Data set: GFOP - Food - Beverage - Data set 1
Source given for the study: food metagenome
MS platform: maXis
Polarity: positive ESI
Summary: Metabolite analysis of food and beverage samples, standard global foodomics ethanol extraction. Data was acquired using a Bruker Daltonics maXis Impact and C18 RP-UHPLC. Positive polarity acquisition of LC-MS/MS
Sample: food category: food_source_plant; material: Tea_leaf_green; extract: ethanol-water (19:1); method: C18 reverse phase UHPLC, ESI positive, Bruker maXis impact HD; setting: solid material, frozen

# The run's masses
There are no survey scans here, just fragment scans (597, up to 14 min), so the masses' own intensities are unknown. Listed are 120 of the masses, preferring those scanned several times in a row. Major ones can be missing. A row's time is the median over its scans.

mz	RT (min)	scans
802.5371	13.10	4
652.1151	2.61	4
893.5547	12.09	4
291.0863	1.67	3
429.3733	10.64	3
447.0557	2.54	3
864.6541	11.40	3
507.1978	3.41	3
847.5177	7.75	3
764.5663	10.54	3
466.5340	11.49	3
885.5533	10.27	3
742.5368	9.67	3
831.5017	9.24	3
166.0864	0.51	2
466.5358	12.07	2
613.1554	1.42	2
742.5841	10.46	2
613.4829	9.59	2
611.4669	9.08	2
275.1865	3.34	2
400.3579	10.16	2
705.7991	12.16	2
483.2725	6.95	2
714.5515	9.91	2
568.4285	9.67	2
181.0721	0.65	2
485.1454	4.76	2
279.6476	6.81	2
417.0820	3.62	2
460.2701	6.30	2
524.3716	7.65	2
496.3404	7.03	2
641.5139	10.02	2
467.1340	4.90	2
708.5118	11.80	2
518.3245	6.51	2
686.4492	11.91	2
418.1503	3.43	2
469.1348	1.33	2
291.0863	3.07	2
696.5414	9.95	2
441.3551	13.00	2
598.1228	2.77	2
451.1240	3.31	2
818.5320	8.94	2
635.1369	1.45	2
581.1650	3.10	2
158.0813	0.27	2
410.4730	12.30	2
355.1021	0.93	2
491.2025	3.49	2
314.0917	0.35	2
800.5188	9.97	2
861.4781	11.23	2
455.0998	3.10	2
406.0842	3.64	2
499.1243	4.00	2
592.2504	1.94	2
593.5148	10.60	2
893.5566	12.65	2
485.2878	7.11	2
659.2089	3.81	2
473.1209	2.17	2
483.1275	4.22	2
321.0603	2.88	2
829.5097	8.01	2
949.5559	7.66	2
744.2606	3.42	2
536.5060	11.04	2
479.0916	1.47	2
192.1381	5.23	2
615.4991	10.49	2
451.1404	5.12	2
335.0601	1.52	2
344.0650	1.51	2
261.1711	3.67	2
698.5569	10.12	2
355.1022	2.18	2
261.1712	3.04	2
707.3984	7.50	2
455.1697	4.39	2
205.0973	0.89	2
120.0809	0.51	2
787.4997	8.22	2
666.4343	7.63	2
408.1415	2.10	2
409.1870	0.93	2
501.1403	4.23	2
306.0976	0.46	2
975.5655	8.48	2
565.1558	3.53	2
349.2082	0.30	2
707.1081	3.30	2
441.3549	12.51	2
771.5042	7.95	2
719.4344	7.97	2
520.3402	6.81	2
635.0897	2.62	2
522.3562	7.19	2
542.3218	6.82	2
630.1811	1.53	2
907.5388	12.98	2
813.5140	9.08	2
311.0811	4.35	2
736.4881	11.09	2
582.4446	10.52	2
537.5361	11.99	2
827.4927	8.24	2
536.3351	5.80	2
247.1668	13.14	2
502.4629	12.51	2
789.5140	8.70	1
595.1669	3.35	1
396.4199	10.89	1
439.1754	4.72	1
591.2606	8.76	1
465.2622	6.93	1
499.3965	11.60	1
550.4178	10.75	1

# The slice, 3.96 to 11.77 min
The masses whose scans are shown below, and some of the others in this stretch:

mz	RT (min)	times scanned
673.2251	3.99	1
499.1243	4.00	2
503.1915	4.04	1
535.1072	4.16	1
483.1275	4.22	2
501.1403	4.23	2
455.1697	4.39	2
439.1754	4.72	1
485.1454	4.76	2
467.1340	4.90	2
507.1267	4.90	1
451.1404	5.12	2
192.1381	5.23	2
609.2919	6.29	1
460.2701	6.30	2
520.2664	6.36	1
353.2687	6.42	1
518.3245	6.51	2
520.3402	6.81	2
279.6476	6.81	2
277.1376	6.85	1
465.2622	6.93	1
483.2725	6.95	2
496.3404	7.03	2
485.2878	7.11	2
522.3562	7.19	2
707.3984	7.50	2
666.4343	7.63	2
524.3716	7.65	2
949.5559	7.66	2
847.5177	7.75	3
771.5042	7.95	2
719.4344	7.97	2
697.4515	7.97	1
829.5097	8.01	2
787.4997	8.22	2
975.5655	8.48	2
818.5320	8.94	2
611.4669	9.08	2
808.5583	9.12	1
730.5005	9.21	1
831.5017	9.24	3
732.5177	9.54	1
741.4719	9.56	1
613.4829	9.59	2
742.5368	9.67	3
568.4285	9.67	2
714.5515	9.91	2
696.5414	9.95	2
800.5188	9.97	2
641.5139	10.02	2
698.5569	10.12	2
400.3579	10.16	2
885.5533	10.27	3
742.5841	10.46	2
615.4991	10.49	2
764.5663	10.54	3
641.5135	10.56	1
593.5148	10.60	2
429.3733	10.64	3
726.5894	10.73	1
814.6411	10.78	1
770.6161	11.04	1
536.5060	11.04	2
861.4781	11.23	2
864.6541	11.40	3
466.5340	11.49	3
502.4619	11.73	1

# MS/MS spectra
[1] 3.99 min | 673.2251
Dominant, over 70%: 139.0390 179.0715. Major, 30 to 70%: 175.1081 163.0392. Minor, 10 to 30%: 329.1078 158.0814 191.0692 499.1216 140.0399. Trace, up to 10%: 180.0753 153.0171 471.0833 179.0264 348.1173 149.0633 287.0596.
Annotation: Fragments with one fitting formula: 158.0814 C7H12NO3+, 139.0390 C7H7O3+. No confident formula. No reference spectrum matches.

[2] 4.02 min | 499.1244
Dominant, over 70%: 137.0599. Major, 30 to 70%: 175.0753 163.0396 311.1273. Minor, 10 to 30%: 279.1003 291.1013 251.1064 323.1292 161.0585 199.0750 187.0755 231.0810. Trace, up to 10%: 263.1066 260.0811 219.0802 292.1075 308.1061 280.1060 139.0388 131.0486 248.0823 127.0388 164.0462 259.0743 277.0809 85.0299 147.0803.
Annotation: Best ion formula, uncertain: C25H23O11+. A better scan would help confirm this. (p = 0.64).
Candidates, with the chance of each: 6% 1,4-Dicaffeoylquinic acid, O=C(C=Cc1ccc(O)c(O)c1)OC1C(O)CC(OC(=O)C=Cc2ccc(O)c(O)c2)(C(=O)O)CC1O as [M+H-H2O]+; 5% Isochlorogenic acid A, O=C(C=Cc1ccc(O)c(O)c1)OC1CC(O)(C(=O)O)CC(OC(=O)C=Cc2ccc(O)c(O)c2)C1O as [M+H-H2O]+; 3% Cynarin, O=C(C=Cc1ccc(O)c(O)c1)OC1CC(OC(=O)C=Cc2ccc(O)c(O)c2)(C(=O)O)CC(O)C1O as [M+H-H2O]+; 3% 3,4-di-O-caffeoylquinic acid, O=C(C=Cc1ccc(O)c(O)c1)OC1CC(O)(C(=O)O)CC(O)C1OC(=O)C=Cc1ccc(O)c(O)c1 as [M+H-H2O]+; 3% 3,4-Dicaffeoyl-1,5-quinolactone, O=C(C=Cc1ccc(O)c(O)c1)OC1CC2(O)CC(OC2=O)C1OC(=O)C=Cc1ccc(O)c(O)c1 as [M+H]+; 80% not listed
Fragment ions: 127.0388 = C6H7O3+; 131.0486 = C9H7O+; 137.0599 = C8H9O2+; 139.0388 = C7H7O3+; 147.0803 = C10H11O+; 163.0396 = C9H7O3+; 175.0753 = C11H11O2+; 187.0755 = C12H11O2+; 199.0750 = C13H11O2+; 219.0802 = C16H11O+; 231.0810 = C17H11O+; 251.1064 = C17H15O2+; 263.1066 = C18H15O2+; 291.1013 = C19H15O3+; 311.1273 = C19H19O4+ (C6H4O7 lost); 323.1292 = C20H19O4+ (C5H4O7 lost)

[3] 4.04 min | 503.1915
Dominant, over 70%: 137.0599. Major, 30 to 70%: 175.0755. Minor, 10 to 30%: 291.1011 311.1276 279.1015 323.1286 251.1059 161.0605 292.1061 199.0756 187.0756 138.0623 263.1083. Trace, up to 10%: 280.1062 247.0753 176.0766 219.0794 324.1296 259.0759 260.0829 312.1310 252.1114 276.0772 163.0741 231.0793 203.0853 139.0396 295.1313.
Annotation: Tentatively COc1cc(C2Oc3c(OC)cc(C=CCOC4OC(CO)C(O)C(O)C4O)cc3C2CO)ccc1O or a related isomer (C26H32O11, [M+H-H2O]+). (p = 0.52). Likely class: 2-arylbenzofuran flavonoids.
Fragment ions: 137.0599 = C8H9O2+; 139.0396 = C7H7O3+; 161.0605 = C10H9O2+; 175.0755 = C11H11O2+; 187.0756 = C12H11O2+; 199.0756 = C13H11O2+; 203.0853 = C16H11+; 247.0753 = C17H11O2+; 259.0759 = C18H11O2+; 279.1015 = C18H15O3+; 291.1011 = C19H15O3+; 311.1276 = C19H19O4+ (C7H12O6 lost); 323.1286 = C20H19O4+ (C6H12O6 lost)

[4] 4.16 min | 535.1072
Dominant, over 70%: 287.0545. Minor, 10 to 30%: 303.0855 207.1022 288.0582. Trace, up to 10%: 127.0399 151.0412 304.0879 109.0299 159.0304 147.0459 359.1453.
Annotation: Tentatively UNII-Y21Y84KXUM, O=C(O)CC(=O)OCC1OC(Oc2c(-c3ccc(O)cc3)oc3cc(O)cc(O)c3c2=O)C(O)C(O)C1O or a related isomer (C24H22O14, [M+H]+). (p = 0.61).
Fragment ions: 127.0399 = C6H7O3+; 207.1022 = C12H15O3+; 287.0545 = C15H11O6+

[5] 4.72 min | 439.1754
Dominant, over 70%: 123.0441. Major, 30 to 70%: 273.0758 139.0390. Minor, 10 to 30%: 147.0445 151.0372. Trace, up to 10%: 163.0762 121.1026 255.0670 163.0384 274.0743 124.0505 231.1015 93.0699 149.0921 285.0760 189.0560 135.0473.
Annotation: Best ion formula, uncertain: C25H27O7+. (p = 0.62).
Fragment ions: 93.0699 = C7H9+; 123.0441 = C7H7O2+; 139.0390 = C7H7O3+; 147.0445 = C9H7O2+; 163.0384 = C9H7O3+; 163.0762 = C10H11O2+; 231.1015 = C14H15O3+; 273.0758 = C15H13O5+ (C10H14O2 lost); 285.0760 = C16H13O5+ (C9H14O2 lost)

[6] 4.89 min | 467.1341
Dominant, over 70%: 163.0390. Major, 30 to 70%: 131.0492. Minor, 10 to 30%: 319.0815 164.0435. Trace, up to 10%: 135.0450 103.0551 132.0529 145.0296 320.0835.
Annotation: Tentatively O=C(C=Cc1ccccc1)OC1CC(O)(C(=O)O)CC(OC(=O)C=Cc2ccc(O)c(O)c2)C1O or a related isomer (C25H24O10, [M+H-H2O]+). (p = 0.52).
Candidates, with the chance of each: 36% O=C(C=Cc1ccccc1)OC1CC(O)(C(=O)O)CC(OC(=O)C=Cc2ccc(O)c(O)c2)C1O as [M+H-H2O]+; 6% O=C(C=Cc1ccccc1)OC1CC(O)(C(=O)O)CC(O)C1OC(=O)C=Cc1ccc(O)c(O)c1 as [M+H-H2O]+ (in silico); 4% O=C(C=Cc1ccc(O)c(O)c1)OC1C=C(C(=O)O)CC(OC(=O)C=Cc2ccccc2)C1O as [M+H]+ (in silico); 3% O=C(C=Cc1ccccc1)OC1CC(C(=O)O)=CC(O)C1OC(=O)C=Cc1ccc(O)c(O)c1 as [M+H]+ (in silico); 51% not listed
Fragment ions: 103.0551 = C8H7+; 131.0492 = C9H7O+; 135.0450 = C8H7O2+; 145.0296 = C9H5O2+; 163.0390 = C9H7O3+; 319.0815 = C16H15O7+ (C9H8O2 lost)

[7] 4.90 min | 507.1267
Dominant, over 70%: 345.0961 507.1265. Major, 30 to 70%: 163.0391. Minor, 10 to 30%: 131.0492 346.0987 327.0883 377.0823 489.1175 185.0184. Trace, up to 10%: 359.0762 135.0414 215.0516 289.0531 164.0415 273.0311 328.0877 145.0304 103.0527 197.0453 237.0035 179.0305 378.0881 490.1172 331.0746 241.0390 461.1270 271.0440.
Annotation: Tentatively O=C(C=Cc1ccccc1)OC1CC(O)(C(=O)O)CC(OC(=O)C=Cc2ccc(O)c(O)c2)C1O or a related isomer (C25H24O10, [M+Na]+). (p = 0.52).
Candidates for C25H24O10 [M+Na]+, with the chance of each: 20% O=C(C=Cc1ccccc1)OC1CC(O)(C(=O)O)CC(OC(=O)C=Cc2ccc(O)c(O)c2)C1O; 4% O=C(C=Cc1ccccc1)OC1CC(O)(C(=O)O)CC(O)C1OC(=O)C=Cc1ccc(O)c(O)c1 (in silico); 76% not listed
Fragment ions: 131.0492 = C9H7O+; 135.0414 = C6H8NaO2+; 163.0391 = C9H7O3+; 197.0453 = C9H9O5+; 289.0531 = C9H14NaO9+; 359.0762 = C18H15O8+ (C7H9NaO2 lost); 489.1175 = C25H22NaO9+ (H2O lost); 507.1265 = C25H24NaO10+ precursor

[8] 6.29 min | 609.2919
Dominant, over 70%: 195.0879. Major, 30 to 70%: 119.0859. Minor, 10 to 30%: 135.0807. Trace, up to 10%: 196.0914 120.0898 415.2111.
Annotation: Fragments with one fitting formula: 135.0807 C9H11O+, 119.0859 C9H11+. No confident formula. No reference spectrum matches.

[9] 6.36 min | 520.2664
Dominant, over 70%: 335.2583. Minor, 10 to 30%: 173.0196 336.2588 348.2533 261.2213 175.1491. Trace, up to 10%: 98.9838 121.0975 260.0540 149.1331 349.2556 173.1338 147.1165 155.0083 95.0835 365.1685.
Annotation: Probably LPS 18:3, C24H42NO9P, as [M+H]+. (p = 0.74).
Fragment ions: 98.9838 = H4O4P+; 147.1165 = C11H15+; 149.1331 = C11H17+; 175.1491 = C13H19+; 260.0540 = C6H15NO8P+; 261.2213 = C18H29O+; 335.2583 = C21H35O3+ (C3H8NO6P lost); 348.2533 = C21H34NO3+ (C3H9O6P lost)

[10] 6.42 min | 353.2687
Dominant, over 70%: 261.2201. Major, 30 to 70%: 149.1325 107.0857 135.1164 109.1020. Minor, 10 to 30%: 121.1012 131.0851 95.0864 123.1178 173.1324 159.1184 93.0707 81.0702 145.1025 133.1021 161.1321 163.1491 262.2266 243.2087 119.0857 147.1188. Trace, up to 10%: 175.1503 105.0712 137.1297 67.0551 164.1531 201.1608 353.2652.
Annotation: The ion is C21H37O4+. (p = 1.00).
Fragment ions: 67.0551 = C5H7+; 81.0702 = C6H9+; 93.0707 = C7H9+; 95.0864 = C7H11+; 107.0857 = C8H11+; 109.1020 = C8H13+; 119.0857 = C9H11+; 121.1012 = C9H13+; 123.1178 = C9H15+; 131.0851 = C10H11+; 133.1021 = C10H13+; 135.1164 = C10H15+; 149.1325 = C11H17+; 161.1321 = C12H17+ (C9H20O4 lost); 163.1491 = C12H19+ (C9H18O4 lost); 173.1324 = C13H17+; 353.2652 = C21H37O4+ precursor

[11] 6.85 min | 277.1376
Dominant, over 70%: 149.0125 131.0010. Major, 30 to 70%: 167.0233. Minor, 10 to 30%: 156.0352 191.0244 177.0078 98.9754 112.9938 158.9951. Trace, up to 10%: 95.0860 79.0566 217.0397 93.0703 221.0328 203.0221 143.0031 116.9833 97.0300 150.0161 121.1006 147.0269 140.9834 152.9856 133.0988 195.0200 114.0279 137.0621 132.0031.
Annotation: Likely calcium adduct ion: CaC11H27NO2S+. (p = 0.58)

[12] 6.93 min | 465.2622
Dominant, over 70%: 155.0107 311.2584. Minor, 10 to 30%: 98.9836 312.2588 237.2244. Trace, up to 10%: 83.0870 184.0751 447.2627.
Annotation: Tentatively the lipid LPG 16:1 (C22H43O9P, [M+H-H2O]+). (p = 0.66).
Fragment ions: 98.9836 = H4O4P+; 155.0107 = C3H8O5P+; 311.2584 = C19H35O3+ (C3H7O5P lost)

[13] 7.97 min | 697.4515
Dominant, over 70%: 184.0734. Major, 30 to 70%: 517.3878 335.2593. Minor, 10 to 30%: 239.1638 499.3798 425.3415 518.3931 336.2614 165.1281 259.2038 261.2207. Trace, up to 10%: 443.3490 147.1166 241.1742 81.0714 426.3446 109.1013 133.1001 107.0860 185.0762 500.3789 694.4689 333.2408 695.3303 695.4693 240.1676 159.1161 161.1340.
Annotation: Neutral losses: C6H12O6 to 517.3878. Fragments with one fitting formula: 165.1281 C11H17O+, 147.1166 C11H15+, 109.1013 C8H13+, 107.0860 C8H11+. No confident formula. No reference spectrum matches.

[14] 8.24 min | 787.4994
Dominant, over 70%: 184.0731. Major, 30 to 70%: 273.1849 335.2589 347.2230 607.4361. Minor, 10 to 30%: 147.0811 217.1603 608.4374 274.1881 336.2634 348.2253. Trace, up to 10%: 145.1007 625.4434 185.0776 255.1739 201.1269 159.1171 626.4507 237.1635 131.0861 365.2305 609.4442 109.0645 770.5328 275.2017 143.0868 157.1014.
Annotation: Neutral losses: C6H12O6 to 607.4361. Fragments with one fitting formula: 159.1171 C12H15+, 131.0861 C10H11+. No confident formula. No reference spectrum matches.

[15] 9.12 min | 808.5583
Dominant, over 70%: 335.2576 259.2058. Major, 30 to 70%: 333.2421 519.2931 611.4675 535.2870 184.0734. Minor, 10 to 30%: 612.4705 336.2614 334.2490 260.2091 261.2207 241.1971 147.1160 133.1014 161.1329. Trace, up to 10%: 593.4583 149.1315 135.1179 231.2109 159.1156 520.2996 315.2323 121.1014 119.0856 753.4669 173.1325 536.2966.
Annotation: Fragments with one fitting formula: 173.1325 C13H17+, 161.1329 C12H17+, 133.1014 C10H13+, 121.1014 C9H13+, 119.0856 C9H11+. No confident formula. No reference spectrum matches.

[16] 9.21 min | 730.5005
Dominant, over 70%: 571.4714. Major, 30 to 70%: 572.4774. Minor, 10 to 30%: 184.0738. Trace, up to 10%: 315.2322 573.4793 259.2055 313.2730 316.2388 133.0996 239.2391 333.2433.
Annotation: Best ion formula, uncertain: C39H73NO9P+. (p = 0.65).
Fragment ions: 184.0738 = C5H15NO4P+; 259.2055 = C18H27O+; 315.2322 = C21H31O2+; 333.2433 = C21H33O3+; 571.4714 = C37H63O4+

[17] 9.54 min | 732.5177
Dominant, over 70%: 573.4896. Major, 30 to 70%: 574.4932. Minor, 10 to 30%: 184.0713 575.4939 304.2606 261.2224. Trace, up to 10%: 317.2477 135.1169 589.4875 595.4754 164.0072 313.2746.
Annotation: Best ion formula, uncertain: C39H75NO9P+. (p = 0.61).
Fragment ions: 135.1169 = C10H15+; 261.2224 = C18H29O+; 313.2746 = C19H37O3+; 317.2477 = C21H33O2+; 573.4896 = C37H65O4+

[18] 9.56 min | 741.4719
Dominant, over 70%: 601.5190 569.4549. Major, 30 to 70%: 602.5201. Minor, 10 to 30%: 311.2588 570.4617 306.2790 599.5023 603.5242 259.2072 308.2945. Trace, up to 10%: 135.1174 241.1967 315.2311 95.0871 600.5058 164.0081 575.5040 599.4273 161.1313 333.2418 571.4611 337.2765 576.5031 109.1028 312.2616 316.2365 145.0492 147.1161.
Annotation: Best ion formula, uncertain: C40H70O10P+.

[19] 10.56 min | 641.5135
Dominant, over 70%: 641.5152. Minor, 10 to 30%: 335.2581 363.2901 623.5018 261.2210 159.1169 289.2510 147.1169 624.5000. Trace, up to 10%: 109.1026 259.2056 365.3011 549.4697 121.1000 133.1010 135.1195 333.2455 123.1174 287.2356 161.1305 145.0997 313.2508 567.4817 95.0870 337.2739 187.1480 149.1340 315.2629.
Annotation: C41H69O5+; most likely C41H68O5 as [M+H]+. No structure assigned.

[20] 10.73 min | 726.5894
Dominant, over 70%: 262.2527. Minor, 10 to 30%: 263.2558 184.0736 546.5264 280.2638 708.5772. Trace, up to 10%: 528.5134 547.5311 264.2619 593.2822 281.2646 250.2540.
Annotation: Tentatively the lipid HexCer 36:2;O2 (C42H79NO8, [M+H]+). (p = 0.63).
Fragment ions: 250.2540 = C17H32N+; 262.2527 = C18H32N+; 280.2638 = C18H34NO+; 528.5134 = C36H66NO+ (C6H14O7 lost); 546.5264 = C36H68NO2+ (C6H12O6 lost); 708.5772 = C42H78NO7+ (H2O lost)

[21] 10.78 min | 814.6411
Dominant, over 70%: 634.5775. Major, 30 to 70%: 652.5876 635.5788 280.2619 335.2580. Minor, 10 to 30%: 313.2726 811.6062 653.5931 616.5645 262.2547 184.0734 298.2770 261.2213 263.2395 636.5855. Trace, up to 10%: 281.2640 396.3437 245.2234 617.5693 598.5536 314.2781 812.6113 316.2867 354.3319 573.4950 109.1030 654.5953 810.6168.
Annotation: Tentatively the lipid HexCer 40:2;O4 (C46H87NO10, [M+H]+). (p = 0.53).
Fragment ions: 261.2213 = C18H29O+; 335.2580 = C21H35O3+; 634.5775 = C40H76NO4+ (C6H12O6 lost); 636.5855 = C44H76O2+•; 652.5876 = C40H78NO5+ (C6H10O5 lost)

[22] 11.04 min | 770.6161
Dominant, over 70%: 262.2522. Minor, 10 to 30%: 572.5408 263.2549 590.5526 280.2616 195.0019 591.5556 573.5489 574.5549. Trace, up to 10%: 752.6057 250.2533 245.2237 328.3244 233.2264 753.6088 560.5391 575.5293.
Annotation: The ion is C44H84NO9+.

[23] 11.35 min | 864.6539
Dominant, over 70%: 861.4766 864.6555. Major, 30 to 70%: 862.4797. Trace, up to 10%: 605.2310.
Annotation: The ion is C48H91NNaO10+. Another ion of the same compound would help confirm this. Much of the strong signal is not assigned to this ion.

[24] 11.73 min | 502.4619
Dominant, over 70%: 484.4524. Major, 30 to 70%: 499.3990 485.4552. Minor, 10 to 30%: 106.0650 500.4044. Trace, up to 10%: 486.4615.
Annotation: Neutral losses: H2O to 484.4524. Fragments with one fitting formula: 106.0650 C7H8N+. No confident formula. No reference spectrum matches.

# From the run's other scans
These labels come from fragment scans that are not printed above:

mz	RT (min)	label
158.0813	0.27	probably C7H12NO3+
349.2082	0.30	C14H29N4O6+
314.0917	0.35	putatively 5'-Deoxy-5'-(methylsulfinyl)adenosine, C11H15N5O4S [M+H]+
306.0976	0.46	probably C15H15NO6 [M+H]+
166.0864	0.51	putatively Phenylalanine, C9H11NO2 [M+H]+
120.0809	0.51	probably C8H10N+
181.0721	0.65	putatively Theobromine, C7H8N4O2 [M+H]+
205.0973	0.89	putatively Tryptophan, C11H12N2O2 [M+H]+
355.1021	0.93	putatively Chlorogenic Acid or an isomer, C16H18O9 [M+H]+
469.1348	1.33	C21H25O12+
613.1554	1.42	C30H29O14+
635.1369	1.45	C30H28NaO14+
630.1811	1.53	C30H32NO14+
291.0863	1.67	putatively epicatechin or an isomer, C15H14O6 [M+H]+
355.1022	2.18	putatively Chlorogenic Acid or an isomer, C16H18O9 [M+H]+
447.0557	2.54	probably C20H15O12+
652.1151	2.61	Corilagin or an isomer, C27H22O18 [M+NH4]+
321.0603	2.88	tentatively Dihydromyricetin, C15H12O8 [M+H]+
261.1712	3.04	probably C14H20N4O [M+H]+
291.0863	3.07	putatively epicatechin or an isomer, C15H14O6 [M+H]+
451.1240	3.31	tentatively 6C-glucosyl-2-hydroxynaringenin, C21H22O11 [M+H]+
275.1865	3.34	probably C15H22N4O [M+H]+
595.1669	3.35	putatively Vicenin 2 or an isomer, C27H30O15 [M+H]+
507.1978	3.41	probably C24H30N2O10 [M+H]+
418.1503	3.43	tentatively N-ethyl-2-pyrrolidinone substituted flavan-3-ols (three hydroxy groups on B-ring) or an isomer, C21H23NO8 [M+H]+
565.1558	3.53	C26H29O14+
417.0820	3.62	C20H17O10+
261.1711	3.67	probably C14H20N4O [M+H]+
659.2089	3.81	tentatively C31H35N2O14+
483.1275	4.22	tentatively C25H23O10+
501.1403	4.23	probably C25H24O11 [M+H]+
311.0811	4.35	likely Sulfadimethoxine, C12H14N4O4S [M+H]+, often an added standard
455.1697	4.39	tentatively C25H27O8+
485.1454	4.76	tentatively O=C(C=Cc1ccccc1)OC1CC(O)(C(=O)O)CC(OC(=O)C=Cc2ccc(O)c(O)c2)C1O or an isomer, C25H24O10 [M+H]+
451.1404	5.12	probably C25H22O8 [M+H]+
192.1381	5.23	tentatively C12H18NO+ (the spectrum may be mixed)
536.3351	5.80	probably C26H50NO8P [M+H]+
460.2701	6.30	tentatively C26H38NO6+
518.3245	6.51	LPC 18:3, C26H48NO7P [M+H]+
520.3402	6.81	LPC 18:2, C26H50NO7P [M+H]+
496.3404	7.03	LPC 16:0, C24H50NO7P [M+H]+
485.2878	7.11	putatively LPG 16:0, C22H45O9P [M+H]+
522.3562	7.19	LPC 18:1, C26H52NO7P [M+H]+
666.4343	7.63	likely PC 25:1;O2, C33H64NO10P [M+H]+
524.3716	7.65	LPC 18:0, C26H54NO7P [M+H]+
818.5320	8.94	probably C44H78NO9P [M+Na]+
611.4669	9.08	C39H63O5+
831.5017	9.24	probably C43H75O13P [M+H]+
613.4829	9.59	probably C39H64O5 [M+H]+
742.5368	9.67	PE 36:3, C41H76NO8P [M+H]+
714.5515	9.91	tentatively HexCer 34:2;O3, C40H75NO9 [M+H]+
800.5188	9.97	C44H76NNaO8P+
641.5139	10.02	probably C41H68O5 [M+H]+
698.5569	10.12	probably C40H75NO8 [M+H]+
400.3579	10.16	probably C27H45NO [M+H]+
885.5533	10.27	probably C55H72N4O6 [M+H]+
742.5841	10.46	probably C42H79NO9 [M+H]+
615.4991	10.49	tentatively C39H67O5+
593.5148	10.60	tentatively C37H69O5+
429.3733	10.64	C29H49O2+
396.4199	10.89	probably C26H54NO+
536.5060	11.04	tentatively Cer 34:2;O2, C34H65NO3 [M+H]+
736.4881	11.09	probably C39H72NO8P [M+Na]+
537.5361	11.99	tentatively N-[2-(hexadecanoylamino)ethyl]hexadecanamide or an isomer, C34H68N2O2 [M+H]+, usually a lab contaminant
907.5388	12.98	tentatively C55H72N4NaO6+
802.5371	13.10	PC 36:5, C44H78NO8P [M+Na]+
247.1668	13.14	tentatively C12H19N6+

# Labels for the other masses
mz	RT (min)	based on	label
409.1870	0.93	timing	probably [2M+H]+ of the molecule that gives 205.0973 (putatively Tryptophan)
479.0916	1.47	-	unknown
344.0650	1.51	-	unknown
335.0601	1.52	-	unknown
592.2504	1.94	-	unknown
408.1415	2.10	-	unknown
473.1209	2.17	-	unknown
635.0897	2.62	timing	probably [M+H]+ of the molecule that gives 652.1151 (Corilagin or an isomer)
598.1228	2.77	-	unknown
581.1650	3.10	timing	probably [2M+H]+ of the molecule that gives 291.0863 (putatively epicatechin or an isomer)
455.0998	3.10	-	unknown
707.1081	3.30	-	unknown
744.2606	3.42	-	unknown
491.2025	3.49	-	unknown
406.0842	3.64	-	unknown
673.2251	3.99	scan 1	unknown
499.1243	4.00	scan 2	tentatively C25H23O11+
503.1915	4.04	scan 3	tentatively COc1cc(C2Oc3c(OC)cc(C=CCOC4OC(CO)C(O)C(O)C4O)cc3C2CO)ccc1O or an isomer, C26H32O11 [M+H-H2O]+
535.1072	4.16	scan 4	tentatively UNII-Y21Y84KXUM or an isomer, C24H22O14 [M+H]+
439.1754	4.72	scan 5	tentatively C25H27O7+
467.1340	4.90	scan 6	tentatively O=C(C=Cc1ccccc1)OC1CC(O)(C(=O)O)CC(OC(=O)C=Cc2ccc(O)c(O)c2)C1O or an isomer, C25H24O10 [M+H-H2O]+
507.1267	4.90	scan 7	tentatively O=C(C=Cc1ccccc1)OC1CC(O)(C(=O)O)CC(OC(=O)C=Cc2ccc(O)c(O)c2)C1O or an isomer, C25H24O10 [M+Na]+
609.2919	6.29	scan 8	unknown
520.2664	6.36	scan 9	likely LPS 18:3, C24H42NO9P [M+H]+
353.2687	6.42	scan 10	C21H37O4+
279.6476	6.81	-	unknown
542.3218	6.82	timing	probably [M+Na]+ of the molecule that gives 520.3402 (LPC 18:2)
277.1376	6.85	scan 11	probably a calcium adduct ion
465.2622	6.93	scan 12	tentatively LPG 16:1, C22H43O9P [M+H-H2O]+
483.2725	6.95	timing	probably [M+H]+ of the molecule that gives 465.2622 (tentatively LPG 16:1)
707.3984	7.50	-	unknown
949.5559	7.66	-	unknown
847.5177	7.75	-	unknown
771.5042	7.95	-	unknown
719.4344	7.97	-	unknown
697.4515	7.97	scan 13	unknown
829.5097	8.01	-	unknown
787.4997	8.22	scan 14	unknown
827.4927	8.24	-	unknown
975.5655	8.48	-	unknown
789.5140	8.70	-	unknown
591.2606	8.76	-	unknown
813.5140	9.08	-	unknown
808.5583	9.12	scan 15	unknown
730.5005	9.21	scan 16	tentatively C39H73NO9P+
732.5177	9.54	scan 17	tentatively C39H75NO9P+
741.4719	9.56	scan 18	tentatively C40H70O10P+
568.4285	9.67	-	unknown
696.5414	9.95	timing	probably [M+H-H2O]+ of the molecule that gives 714.5515 (tentatively HexCer 34:2;O3)
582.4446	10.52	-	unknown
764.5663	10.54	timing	probably [M+Na]+ of the molecule that gives 742.5841 (C42H79NO9)
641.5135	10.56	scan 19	probably C41H68O5 [M+H]+
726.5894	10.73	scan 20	tentatively HexCer 36:2;O2, C42H79NO8 [M+H]+
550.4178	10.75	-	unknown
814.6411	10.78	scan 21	tentatively HexCer 40:2;O4, C46H87NO10 [M+H]+
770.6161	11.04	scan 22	probably C44H84NO9+
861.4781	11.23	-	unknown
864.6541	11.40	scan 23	probably C48H91NNaO10+ (the spectrum may be mixed)
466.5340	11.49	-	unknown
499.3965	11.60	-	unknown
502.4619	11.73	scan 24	unknown
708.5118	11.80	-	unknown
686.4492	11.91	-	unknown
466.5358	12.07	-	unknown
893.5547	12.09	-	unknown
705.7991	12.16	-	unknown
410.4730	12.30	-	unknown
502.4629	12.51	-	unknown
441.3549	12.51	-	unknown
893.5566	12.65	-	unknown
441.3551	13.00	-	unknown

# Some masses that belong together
- At 0.89 min, 2 masses probably come from one molecule, putatively Tryptophan (C11H12N2O2): 205.0973 [M+H]+ and 409.1870 [2M+H]+.
- At 2.61 min, 2 masses probably come from one molecule, Corilagin or an isomer (C27H22O18): 652.1151 [M+NH4]+ and 635.0897 [M+H]+.
- At 3.07 min, 2 masses probably come from one molecule, putatively epicatechin or an isomer (C15H14O6): 291.0863 [M+H]+ and 581.1650 [2M+H]+.
- At 6.81 min, 2 masses probably come from one molecule, LPC 18:2 (C26H50NO7P): 520.3402 [M+H]+ and 542.3218 [M+Na]+.
- At 6.93 min, 2 masses probably come from one molecule, tentatively LPG 16:1 (C22H43O9P): 465.2622 [M+H-H2O]+ and 483.2725 [M+H]+.
- At 9.91 min, 2 masses probably come from one molecule, tentatively HexCer 34:2;O3 (C40H75NO9): 714.5515 [M+H]+ and 696.5414 [M+H-H2O]+.
- At 10.46 min, 2 masses probably come from one molecule, C42H79NO9: 742.5841 [M+H]+ and 764.5663 [M+Na]+.